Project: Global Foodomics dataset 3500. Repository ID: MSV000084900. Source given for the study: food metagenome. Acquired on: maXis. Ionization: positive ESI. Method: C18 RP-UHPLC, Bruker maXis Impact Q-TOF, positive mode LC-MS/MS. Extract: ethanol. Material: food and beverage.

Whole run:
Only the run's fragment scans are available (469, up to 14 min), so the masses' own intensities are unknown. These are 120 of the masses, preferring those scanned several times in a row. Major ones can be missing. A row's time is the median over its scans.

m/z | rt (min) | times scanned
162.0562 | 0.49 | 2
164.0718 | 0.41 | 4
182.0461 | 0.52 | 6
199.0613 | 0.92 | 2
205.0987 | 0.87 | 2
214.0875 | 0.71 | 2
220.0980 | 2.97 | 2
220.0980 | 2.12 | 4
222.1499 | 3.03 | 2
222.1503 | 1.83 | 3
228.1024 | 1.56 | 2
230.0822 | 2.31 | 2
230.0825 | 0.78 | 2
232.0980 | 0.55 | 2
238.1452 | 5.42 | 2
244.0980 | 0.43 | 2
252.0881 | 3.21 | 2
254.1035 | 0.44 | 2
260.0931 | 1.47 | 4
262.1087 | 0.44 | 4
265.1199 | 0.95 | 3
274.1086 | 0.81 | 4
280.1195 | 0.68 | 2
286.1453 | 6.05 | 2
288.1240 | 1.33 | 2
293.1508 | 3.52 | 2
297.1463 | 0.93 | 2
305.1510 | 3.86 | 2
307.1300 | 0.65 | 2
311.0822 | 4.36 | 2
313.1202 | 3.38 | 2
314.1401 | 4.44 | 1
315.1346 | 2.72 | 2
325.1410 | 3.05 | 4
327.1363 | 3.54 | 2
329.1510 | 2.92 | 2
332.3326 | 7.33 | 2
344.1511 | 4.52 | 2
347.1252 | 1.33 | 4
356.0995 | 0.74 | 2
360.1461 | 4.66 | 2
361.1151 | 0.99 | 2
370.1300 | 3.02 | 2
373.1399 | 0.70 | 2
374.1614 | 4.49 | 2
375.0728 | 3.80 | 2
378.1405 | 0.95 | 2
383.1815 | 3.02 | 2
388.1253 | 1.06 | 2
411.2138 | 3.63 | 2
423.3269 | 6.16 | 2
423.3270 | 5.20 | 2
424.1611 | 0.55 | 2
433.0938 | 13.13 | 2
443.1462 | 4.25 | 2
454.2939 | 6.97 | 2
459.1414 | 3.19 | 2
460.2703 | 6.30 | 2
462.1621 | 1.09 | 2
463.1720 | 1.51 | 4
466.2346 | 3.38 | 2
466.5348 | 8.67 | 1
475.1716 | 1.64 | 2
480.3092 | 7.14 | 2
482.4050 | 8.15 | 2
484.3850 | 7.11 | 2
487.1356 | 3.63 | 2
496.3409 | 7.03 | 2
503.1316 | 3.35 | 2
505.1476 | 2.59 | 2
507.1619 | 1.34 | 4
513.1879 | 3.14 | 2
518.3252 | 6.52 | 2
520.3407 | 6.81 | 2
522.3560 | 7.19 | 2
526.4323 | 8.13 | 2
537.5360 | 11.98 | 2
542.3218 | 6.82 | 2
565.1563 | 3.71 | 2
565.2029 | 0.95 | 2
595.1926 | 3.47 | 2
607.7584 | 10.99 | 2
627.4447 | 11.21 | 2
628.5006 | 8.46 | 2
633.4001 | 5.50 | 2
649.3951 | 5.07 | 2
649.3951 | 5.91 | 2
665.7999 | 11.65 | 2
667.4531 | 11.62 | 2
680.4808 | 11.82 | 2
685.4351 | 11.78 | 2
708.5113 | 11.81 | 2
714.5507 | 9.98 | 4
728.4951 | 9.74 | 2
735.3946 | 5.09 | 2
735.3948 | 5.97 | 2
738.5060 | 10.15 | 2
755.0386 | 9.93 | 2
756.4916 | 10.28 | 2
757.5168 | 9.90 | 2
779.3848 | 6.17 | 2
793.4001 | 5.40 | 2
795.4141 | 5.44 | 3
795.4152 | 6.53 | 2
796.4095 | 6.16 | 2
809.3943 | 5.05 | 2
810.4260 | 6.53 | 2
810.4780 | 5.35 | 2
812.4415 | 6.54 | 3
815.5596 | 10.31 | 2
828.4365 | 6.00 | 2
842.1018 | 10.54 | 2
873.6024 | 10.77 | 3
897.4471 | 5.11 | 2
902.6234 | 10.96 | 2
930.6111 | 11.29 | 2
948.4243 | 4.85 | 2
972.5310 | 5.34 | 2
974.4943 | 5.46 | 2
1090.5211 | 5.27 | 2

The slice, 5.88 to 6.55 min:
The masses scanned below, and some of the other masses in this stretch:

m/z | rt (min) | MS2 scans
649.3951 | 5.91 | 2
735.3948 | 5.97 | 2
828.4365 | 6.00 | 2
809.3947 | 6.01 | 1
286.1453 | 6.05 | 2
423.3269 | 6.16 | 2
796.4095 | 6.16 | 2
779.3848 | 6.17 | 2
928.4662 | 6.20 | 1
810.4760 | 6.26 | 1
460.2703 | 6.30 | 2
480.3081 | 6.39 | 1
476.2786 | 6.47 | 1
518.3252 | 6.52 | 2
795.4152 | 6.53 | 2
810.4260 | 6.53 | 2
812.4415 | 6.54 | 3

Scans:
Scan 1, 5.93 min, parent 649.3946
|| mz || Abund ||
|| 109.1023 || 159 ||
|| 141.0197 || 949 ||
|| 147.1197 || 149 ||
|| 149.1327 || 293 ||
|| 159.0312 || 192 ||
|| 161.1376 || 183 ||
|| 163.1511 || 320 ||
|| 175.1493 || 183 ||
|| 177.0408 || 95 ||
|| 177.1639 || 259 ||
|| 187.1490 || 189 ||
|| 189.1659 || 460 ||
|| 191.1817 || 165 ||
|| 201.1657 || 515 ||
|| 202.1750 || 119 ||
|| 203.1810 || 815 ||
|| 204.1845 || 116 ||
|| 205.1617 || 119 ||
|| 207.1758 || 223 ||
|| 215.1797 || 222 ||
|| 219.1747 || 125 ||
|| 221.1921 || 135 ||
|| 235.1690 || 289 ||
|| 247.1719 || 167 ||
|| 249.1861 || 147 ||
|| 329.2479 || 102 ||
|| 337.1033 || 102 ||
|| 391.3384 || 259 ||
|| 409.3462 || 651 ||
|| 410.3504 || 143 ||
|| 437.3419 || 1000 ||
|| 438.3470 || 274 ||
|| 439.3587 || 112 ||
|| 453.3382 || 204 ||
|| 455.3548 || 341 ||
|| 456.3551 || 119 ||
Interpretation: [M+H]+ of C36H56O10: CC1(C)CCC2(C(=O)O)CCC3(C)C(=CCC4C5(C)CCC(OC6OC(C(=O)O)C(O)C(O)C6O)C(C)(CO)C5CCC43C)C2C1, or an isomer much like it. Class: Prenol lipids.
Assigned peaks:
109.1023 C8H13+
141.0197 C6H5O4+
147.1197 C11H15+
149.1327 C11H17+
159.0312 C6H7O5+
163.1511 C12H19+
175.1493 C13H19+
177.0408 C6H9O6+
177.1639 C13H21+
187.1490 C14H19+
189.1659 C14H21+
191.1817 C14H23+
201.1657 C15H21+
203.1810 C15H23+
205.1617 C14H21O+
207.1758 C14H23O+
215.1797 C16H23+
219.1747 C15H23O+
221.1921 C15H25O+
235.1690 C15H23O2+
247.1719 C16H23O2+
249.1861 C16H25O2+
329.2479 C22H33O2+
391.3384 C29H43+
409.3462 C29H45O+
437.3419 C30H45O2+
439.3587 C30H47O2+
453.3382 C30H45O3+ (C6H12O7 lost)
455.3548 C30H47O3+ (C6H10O7 lost)
Structure candidates for C36H56O10 [M+H]+, most likely first:
CC1(C)CCC2(C(=O)O)CCC3(C)C(=CCC4C5(C)CCC(OC6OC(C(=O)O)C(O)C(O)C6O)C(C)(CO)C5CCC43C)C2C1: 0.24
none of these: 0.76

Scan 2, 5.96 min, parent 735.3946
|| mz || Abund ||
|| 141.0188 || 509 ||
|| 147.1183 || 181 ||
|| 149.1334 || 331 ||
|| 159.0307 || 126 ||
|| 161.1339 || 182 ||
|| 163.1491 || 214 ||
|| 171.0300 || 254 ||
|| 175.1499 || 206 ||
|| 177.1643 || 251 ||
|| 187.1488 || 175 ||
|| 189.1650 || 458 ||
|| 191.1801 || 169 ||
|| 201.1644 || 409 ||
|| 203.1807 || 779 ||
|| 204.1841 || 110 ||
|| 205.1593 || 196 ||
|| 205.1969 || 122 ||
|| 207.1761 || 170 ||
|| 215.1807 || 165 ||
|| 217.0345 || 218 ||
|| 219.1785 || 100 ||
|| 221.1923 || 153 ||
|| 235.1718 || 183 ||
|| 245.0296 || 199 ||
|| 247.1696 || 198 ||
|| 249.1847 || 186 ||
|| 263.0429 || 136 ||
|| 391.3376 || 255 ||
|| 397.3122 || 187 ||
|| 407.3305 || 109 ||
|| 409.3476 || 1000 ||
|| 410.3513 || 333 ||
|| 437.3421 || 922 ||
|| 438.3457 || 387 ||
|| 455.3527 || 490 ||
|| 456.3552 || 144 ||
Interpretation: Likely formula C39H58O13 ([M+H]+, ion C39H59O13+). Class: Prenol lipids.
Assigned peaks:
141.0188 C6H5O4+
147.1183 C11H15+
149.1334 C11H17+
159.0307 C6H7O5+
161.1339 C12H17+
163.1491 C12H19+
171.0300 C7H7O5+
175.1499 C13H19+
177.1643 C13H21+
187.1488 C14H19+
189.1650 C14H21+
191.1801 C14H23+
201.1644 C15H21+
203.1807 C15H23+
205.1593 C14H21O+
205.1969 C15H25+
207.1761 C14H23O+
215.1807 C16H23+
217.0345 C8H9O7+
219.1785 C15H23O+
221.1923 C15H25O+
235.1718 C15H23O2+
245.0296 C9H9O8+
247.1696 C16H23O2+
249.1847 C16H25O2+
263.0429 C9H11O9+
391.3376 C29H43+
397.3122 C27H41O2+
407.3305 C29H43O+
409.3476 C29H45O+
437.3421 C30H45O2+
455.3527 C30H47O3+

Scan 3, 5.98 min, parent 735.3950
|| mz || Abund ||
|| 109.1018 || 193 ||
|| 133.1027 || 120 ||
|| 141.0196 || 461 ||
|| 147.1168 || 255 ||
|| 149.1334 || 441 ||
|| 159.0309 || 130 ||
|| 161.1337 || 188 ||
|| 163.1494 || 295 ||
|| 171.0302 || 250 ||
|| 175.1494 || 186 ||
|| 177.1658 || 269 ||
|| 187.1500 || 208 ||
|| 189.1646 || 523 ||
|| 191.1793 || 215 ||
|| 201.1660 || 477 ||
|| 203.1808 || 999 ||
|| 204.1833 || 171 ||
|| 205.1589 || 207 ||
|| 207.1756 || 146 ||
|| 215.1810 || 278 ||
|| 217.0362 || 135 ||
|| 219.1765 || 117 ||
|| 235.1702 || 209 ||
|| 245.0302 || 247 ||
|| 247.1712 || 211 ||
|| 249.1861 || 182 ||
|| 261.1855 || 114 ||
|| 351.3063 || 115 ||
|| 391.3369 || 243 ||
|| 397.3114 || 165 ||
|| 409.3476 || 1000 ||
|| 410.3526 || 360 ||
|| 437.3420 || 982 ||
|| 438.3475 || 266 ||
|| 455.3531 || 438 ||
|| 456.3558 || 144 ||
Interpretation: Likely formula C39H58O13 ([M+H]+, ion C39H59O13+).
Assigned peaks:
109.1018 C8H13+
133.1027 C10H13+
141.0196 C6H5O4+
147.1168 C11H15+
149.1334 C11H17+
159.0309 C6H7O5+
161.1337 C12H17+
163.1494 C12H19+
171.0302 C7H7O5+
175.1494 C13H19+
177.1658 C13H21+
187.1500 C14H19+
189.1646 C14H21+
191.1793 C14H23+
201.1660 C15H21+
203.1808 C15H23+
205.1589 C14H21O+
207.1756 C14H23O+
215.1810 C16H23+
217.0362 C8H9O7+
219.1765 C15H23O+
235.1702 C15H23O2+
245.0302 C9H9O8+
247.1712 C16H23O2+
249.1861 C16H25O2+
261.1855 C17H25O2+
351.3063 C26H39+
391.3369 C29H43+
397.3114 C27H41O2+
409.3476 C29H45O+
437.3420 C30H45O2+
455.3531 C30H47O3+

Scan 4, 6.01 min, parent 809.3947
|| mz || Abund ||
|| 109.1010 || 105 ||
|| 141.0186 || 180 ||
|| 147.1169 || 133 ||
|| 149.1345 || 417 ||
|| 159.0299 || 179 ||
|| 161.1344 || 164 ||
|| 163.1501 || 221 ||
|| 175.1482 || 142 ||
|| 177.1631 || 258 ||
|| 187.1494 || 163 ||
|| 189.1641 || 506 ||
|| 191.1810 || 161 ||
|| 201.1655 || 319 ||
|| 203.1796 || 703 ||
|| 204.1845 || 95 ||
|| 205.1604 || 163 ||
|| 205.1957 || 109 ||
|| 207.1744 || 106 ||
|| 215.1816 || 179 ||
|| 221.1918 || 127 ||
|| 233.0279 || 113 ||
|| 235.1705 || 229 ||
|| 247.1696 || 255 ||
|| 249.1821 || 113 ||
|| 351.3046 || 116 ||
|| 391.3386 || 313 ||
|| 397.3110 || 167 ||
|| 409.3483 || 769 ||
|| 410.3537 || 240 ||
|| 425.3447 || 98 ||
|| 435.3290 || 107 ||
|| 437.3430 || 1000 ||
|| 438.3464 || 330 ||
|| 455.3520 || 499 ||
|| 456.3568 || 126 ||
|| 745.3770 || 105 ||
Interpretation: Ion formula probably C41H61O16+.
Assigned peaks:
109.1010 C8H13+
141.0186 C6H5O4+
147.1169 C11H15+
149.1345 C11H17+
159.0299 C6H7O5+
161.1344 C12H17+
163.1501 C12H19+
175.1482 C13H19+
177.1631 C13H21+
187.1494 C14H19+
189.1641 C14H21+
191.1810 C14H23+
201.1655 C15H21+
203.1796 C15H23+
205.1604 C14H21O+
205.1957 C15H25+
207.1744 C14H23O+
215.1816 C16H23+
221.1918 C15H25O+
235.1705 C15H23O2+
247.1696 C16H23O2+
351.3046 C26H39+
391.3386 C29H43+
397.3110 C27H41O2+
409.3483 C29H45O+
425.3447 C29H45O2+
435.3290 C30H43O2+
437.3430 C30H45O2+
455.3520 C30H47O3+
Structure candidates for C41H60O16 [M+H]+, most likely first:
CC1(C)CCC2(C(=O)O)CCC3(C)C(=CCC4C5(C)CCC(OC6OC(C(=O)O)C7OC(O)(C(=O)O)C(OCC(=O)O)OC7C6O)C(C)(CO)C5CCC43C)C2C1 (in silico): 0.13
none of these: 0.87

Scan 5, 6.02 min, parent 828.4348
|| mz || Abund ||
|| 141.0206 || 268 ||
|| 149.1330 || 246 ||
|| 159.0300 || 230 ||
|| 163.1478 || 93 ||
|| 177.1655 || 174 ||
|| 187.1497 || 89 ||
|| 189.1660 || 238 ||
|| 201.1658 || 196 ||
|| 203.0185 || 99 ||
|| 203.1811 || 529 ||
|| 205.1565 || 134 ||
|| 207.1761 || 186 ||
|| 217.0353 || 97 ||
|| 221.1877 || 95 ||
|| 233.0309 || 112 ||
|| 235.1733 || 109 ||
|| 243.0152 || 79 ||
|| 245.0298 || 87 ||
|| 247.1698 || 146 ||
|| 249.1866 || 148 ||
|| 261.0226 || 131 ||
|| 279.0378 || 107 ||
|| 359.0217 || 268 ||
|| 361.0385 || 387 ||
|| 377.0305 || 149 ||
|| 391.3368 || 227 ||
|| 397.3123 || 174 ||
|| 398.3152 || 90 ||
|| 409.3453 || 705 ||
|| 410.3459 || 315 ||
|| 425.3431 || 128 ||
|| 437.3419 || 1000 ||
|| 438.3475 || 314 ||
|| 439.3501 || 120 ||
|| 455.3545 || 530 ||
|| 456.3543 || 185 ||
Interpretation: Composition C41H66NO16+; not identified further. Class: Prenol lipids.
Assigned peaks:
141.0206 C6H5O4+
149.1330 C11H17+
159.0300 C6H7O5+
163.1478 C12H19+
177.1655 C13H21+
187.1497 C14H19+
189.1660 C14H21+
201.1658 C15H21+
203.0185 C7H7O7+
203.1811 C15H23+
207.1761 C14H23O+
217.0353 C8H9O7+
233.0309 C8H9O8+
235.1733 C15H23O2+
243.0152 C9H7O8+
245.0298 C9H9O8+
247.1698 C16H23O2+
249.1866 C16H25O2+
279.0378 C9H11O10+
391.3368 C29H43+
397.3123 C27H41O2+
409.3453 C29H45O+
425.3431 C29H45O2+
437.3419 C30H45O2+
455.3545 C30H47O3+
456.3543 C29H46NO3+

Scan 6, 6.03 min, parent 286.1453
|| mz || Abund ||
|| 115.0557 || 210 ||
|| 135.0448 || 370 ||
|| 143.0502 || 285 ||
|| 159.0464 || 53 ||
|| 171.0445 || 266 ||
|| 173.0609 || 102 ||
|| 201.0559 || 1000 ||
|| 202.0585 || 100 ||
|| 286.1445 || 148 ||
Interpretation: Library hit: Piperine; C17H19NO3; [M+H]+; O=C(C=CC=Cc1ccc2c(c1)OCO2)N1CCCCC1.
Assigned peaks:
115.0557 C9H7+ (C8H13NO3 lost)
135.0448 C8H7O2+ (C9H13NO lost)
143.0502 C10H7O+ (C7H13NO2 lost)
159.0464 C10H7O2+ (C7H13NO lost)
171.0445 C11H7O2+ (C6H13NO lost)
173.0609 C11H9O2+ (C6H11NO lost)
201.0559 C12H9O3+ (C5H11N lost)
286.1445 C17H20NO3+ (precursor)

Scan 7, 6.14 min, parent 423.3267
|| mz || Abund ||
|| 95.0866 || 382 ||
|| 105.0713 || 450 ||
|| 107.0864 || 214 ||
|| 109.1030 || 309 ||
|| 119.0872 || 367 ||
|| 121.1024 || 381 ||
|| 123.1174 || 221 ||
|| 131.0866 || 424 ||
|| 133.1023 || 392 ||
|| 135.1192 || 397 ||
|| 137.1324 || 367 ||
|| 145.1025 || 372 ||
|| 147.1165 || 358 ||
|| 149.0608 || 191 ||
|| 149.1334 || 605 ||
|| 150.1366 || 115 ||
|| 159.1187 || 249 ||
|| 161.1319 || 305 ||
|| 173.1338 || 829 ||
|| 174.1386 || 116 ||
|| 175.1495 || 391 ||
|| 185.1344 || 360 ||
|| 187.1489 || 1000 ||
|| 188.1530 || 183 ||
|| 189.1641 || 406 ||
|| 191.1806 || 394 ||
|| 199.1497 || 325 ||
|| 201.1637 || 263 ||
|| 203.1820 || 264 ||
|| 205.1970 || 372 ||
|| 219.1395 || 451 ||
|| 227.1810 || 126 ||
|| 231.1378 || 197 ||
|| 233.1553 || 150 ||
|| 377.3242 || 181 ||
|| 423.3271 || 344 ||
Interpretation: Composition C29H43O2+; not identified further.
Assigned peaks:
95.0866 C7H11+
105.0713 C8H9+
107.0864 C8H11+
109.1030 C8H13+
119.0872 C9H11+
121.1024 C9H13+
123.1174 C9H15+
131.0866 C10H11+
133.1023 C10H13+
135.1192 C10H15+
137.1324 C10H17+
145.1025 C11H13+
147.1165 C11H15+
149.0608 C9H9O2+
149.1334 C11H17+
159.1187 C12H15+
161.1319 C12H17+
173.1338 C13H17+
175.1495 C13H19+
185.1344 C14H17+
187.1489 C14H19+
189.1641 C14H21+
191.1806 C14H23+
199.1497 C15H19+
201.1637 C15H21+
203.1820 C15H23+
205.1970 C15H25+
219.1395 C14H19O2+
227.1810 C17H23+ (C12H20O2 lost)
231.1378 C15H19O2+ (C14H24 lost)
233.1553 C15H21O2+ (C14H22 lost)
377.3242 C28H41+ (CH2O2 lost)
423.3271 C29H43O2+ (precursor)

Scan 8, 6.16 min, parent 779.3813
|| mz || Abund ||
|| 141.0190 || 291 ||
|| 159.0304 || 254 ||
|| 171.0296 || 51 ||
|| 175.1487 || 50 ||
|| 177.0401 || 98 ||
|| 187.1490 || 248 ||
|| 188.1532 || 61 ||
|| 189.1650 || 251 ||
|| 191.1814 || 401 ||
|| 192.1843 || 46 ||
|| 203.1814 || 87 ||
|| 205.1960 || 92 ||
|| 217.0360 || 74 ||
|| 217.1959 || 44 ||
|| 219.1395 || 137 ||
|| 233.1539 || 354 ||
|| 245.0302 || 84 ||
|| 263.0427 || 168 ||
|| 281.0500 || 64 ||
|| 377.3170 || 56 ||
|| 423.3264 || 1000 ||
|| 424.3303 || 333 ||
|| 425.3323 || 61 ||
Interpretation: Ion formula probably C40H59O15+.
Assigned peaks:
141.0190 C6H5O4+
159.0304 C6H7O5+
171.0296 C7H7O5+
175.1487 C13H19+
177.0401 C6H9O6+
187.1490 C14H19+
189.1650 C14H21+
191.1814 C14H23+
203.1814 C15H23+
205.1960 C15H25+
217.0360 C8H9O7+
217.1959 C16H25+
219.1395 C14H19O2+
233.1539 C15H21O2+
245.0302 C9H9O8+
263.0427 C9H11O9+
423.3264 C29H43O2+

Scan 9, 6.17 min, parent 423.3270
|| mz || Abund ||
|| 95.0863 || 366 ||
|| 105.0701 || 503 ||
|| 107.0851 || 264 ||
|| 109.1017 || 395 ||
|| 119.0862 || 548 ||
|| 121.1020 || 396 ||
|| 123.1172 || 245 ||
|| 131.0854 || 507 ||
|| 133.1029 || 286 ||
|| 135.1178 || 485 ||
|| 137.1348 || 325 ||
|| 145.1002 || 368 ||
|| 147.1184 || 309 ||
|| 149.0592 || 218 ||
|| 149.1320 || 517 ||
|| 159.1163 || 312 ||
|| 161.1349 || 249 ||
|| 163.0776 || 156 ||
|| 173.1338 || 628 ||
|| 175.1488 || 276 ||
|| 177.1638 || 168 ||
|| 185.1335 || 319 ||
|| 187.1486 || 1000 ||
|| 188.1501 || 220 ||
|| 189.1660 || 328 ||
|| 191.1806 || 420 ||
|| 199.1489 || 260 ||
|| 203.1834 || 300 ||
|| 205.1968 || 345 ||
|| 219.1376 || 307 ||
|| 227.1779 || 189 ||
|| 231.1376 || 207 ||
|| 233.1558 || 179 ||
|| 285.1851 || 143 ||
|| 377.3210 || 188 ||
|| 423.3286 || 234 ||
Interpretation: Composition C29H43O2+; not identified further. A better scan would help confirm this.
Assigned peaks:
95.0863 C7H11+
105.0701 C8H9+
107.0851 C8H11+
109.1017 C8H13+
119.0862 C9H11+
121.1020 C9H13+
123.1172 C9H15+
131.0854 C10H11+
133.1029 C10H13+
135.1178 C10H15+
137.1348 C10H17+
147.1184 C11H15+
149.0592 C9H9O2+
149.1320 C11H17+
159.1163 C12H15+
161.1349 C12H17+
163.0776 C10H11O2+
173.1338 C13H17+
175.1488 C13H19+
177.1638 C13H21+
185.1335 C14H17+
187.1486 C14H19+
189.1660 C14H21+
191.1806 C14H23+
199.1489 C15H19+
203.1834 C15H23+
205.1968 C15H25+
219.1376 C14H19O2+
231.1376 C15H19O2+ (C14H24 lost)
233.1558 C15H21O2+ (C14H22 lost)
285.1851 C19H25O2+ (C10H18 lost)
377.3210 C28H41+ (CH2O2 lost)
423.3286 C29H43O2+ (precursor)

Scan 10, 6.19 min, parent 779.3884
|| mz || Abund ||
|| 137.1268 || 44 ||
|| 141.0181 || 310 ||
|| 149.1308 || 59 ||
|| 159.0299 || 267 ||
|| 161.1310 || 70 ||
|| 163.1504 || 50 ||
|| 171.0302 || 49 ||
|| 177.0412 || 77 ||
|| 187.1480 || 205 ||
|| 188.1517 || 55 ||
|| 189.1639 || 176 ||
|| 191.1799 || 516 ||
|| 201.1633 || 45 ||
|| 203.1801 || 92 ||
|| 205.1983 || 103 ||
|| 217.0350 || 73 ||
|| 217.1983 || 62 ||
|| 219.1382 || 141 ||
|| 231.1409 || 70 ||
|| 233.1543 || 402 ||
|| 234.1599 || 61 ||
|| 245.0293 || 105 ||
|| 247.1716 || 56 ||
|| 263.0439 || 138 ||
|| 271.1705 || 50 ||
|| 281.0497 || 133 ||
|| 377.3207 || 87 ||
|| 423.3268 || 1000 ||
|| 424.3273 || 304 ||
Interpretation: Ion formula probably C40H59O15+.
Assigned peaks:
141.0181 C6H5O4+
159.0299 C6H7O5+
163.1504 C12H19+
171.0302 C7H7O5+
177.0412 C6H9O6+
187.1480 C14H19+
189.1639 C14H21+
191.1799 C14H23+
201.1633 C15H21+
203.1801 C15H23+
205.1983 C15H25+
217.0350 C8H9O7+
217.1983 C16H25+
219.1382 C14H19O2+
231.1409 C15H19O2+
233.1543 C15H21O2+
245.0293 C9H9O8+
247.1716 C16H23O2+
263.0439 C9H11O9+
271.1705 C18H23O2+
377.3207 C28H41+
423.3268 C29H43O2+

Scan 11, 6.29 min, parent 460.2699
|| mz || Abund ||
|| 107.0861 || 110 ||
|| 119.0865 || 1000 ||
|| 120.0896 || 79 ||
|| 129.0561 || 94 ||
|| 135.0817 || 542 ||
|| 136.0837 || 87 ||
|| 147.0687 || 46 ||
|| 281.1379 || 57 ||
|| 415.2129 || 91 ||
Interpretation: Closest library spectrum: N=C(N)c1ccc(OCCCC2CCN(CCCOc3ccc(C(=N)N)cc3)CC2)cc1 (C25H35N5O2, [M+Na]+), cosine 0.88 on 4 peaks; too weak to name it.

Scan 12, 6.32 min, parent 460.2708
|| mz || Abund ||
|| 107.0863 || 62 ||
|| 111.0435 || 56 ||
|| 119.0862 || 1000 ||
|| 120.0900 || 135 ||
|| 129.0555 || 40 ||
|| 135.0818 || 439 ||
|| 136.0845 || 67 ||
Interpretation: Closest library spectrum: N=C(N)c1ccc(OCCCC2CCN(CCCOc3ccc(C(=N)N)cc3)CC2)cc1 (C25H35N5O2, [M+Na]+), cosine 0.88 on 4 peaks; too weak to name it.

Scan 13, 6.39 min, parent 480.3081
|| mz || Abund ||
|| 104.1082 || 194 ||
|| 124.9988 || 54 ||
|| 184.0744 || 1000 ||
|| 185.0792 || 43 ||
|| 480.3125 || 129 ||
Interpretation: Level 3: LPC 15:1 | C23H46NO7P | [M+H]+.
Assigned peaks:
104.1082 C5H14NO+
184.0744 C5H15NO4P+
480.3125 C23H47NO7P+ (precursor)

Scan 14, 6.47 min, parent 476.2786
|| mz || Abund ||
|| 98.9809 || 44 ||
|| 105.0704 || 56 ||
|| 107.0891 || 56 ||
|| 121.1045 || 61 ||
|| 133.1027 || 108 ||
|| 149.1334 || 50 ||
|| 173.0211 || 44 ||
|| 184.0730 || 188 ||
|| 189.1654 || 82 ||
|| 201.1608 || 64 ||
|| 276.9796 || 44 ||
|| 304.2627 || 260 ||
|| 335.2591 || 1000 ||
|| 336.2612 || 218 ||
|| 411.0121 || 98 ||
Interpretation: Composition C23H43NO7P+; not identified further. Class: Glycerophospholipids.
Assigned peaks:
105.0704 C8H9+
133.1027 C10H13+
149.1334 C11H17+
173.0211 C3H10O6P+
184.0730 C5H15NO4P+
189.1654 C14H21+
335.2591 C21H35O3+ (C2H8NO4P lost)

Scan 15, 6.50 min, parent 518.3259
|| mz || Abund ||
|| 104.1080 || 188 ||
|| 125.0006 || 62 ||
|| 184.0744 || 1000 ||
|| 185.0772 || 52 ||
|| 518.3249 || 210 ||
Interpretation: Level 3: LPC 18:3 | C26H48NO7P | [M+H]+. The chain is known only by its carbons and double bonds.
Assigned peaks:
104.1080 C5H14NO+
125.0006 C2H6O4P+
184.0744 C5H15NO4P+
518.3249 C26H49NO7P+ (precursor)

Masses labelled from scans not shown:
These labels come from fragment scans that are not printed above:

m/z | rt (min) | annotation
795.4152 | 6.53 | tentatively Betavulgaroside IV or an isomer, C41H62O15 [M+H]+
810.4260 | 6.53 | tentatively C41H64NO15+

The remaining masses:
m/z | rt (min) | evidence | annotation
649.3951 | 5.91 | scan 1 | CC1(C)CCC2(C(=O)O)CCC3(C)C(=CCC4C5(C)CCC(OC6OC(C(=O)O)C(O)C(O)C6O)C(C)(CO)C5CCC43C)C2C1 or an isomer, C36H56O10 [M+H]+
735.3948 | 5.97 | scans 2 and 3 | probably C39H58O13 [M+H]+
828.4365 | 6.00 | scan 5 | C41H66NO16+
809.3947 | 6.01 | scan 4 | tentatively C41H61O16+
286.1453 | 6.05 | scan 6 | putatively Piperine, C17H19NO3 [M+H]+
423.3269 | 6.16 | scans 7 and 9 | C29H43O2+
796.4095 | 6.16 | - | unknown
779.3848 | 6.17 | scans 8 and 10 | tentatively C40H59O15+
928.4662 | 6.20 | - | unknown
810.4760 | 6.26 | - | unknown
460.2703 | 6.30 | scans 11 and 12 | unknown
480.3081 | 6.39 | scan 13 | LPC 15:1, C23H46NO7P [M+H]+
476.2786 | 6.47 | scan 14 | C23H43NO7P+
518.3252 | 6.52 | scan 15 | LPC 18:3, C26H48NO7P [M+H]+
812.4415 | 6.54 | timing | probably [M+NH4]+ of the molecule that gives 795.4152 (tentatively Betavulgaroside IV or an isomer)

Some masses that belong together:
- At 6.53 min, 2 masses probably come from one molecule, tentatively Betavulgaroside IV or an isomer (C41H62O15): 795.4152 [M+H]+ and 812.4415 [M+NH4]+.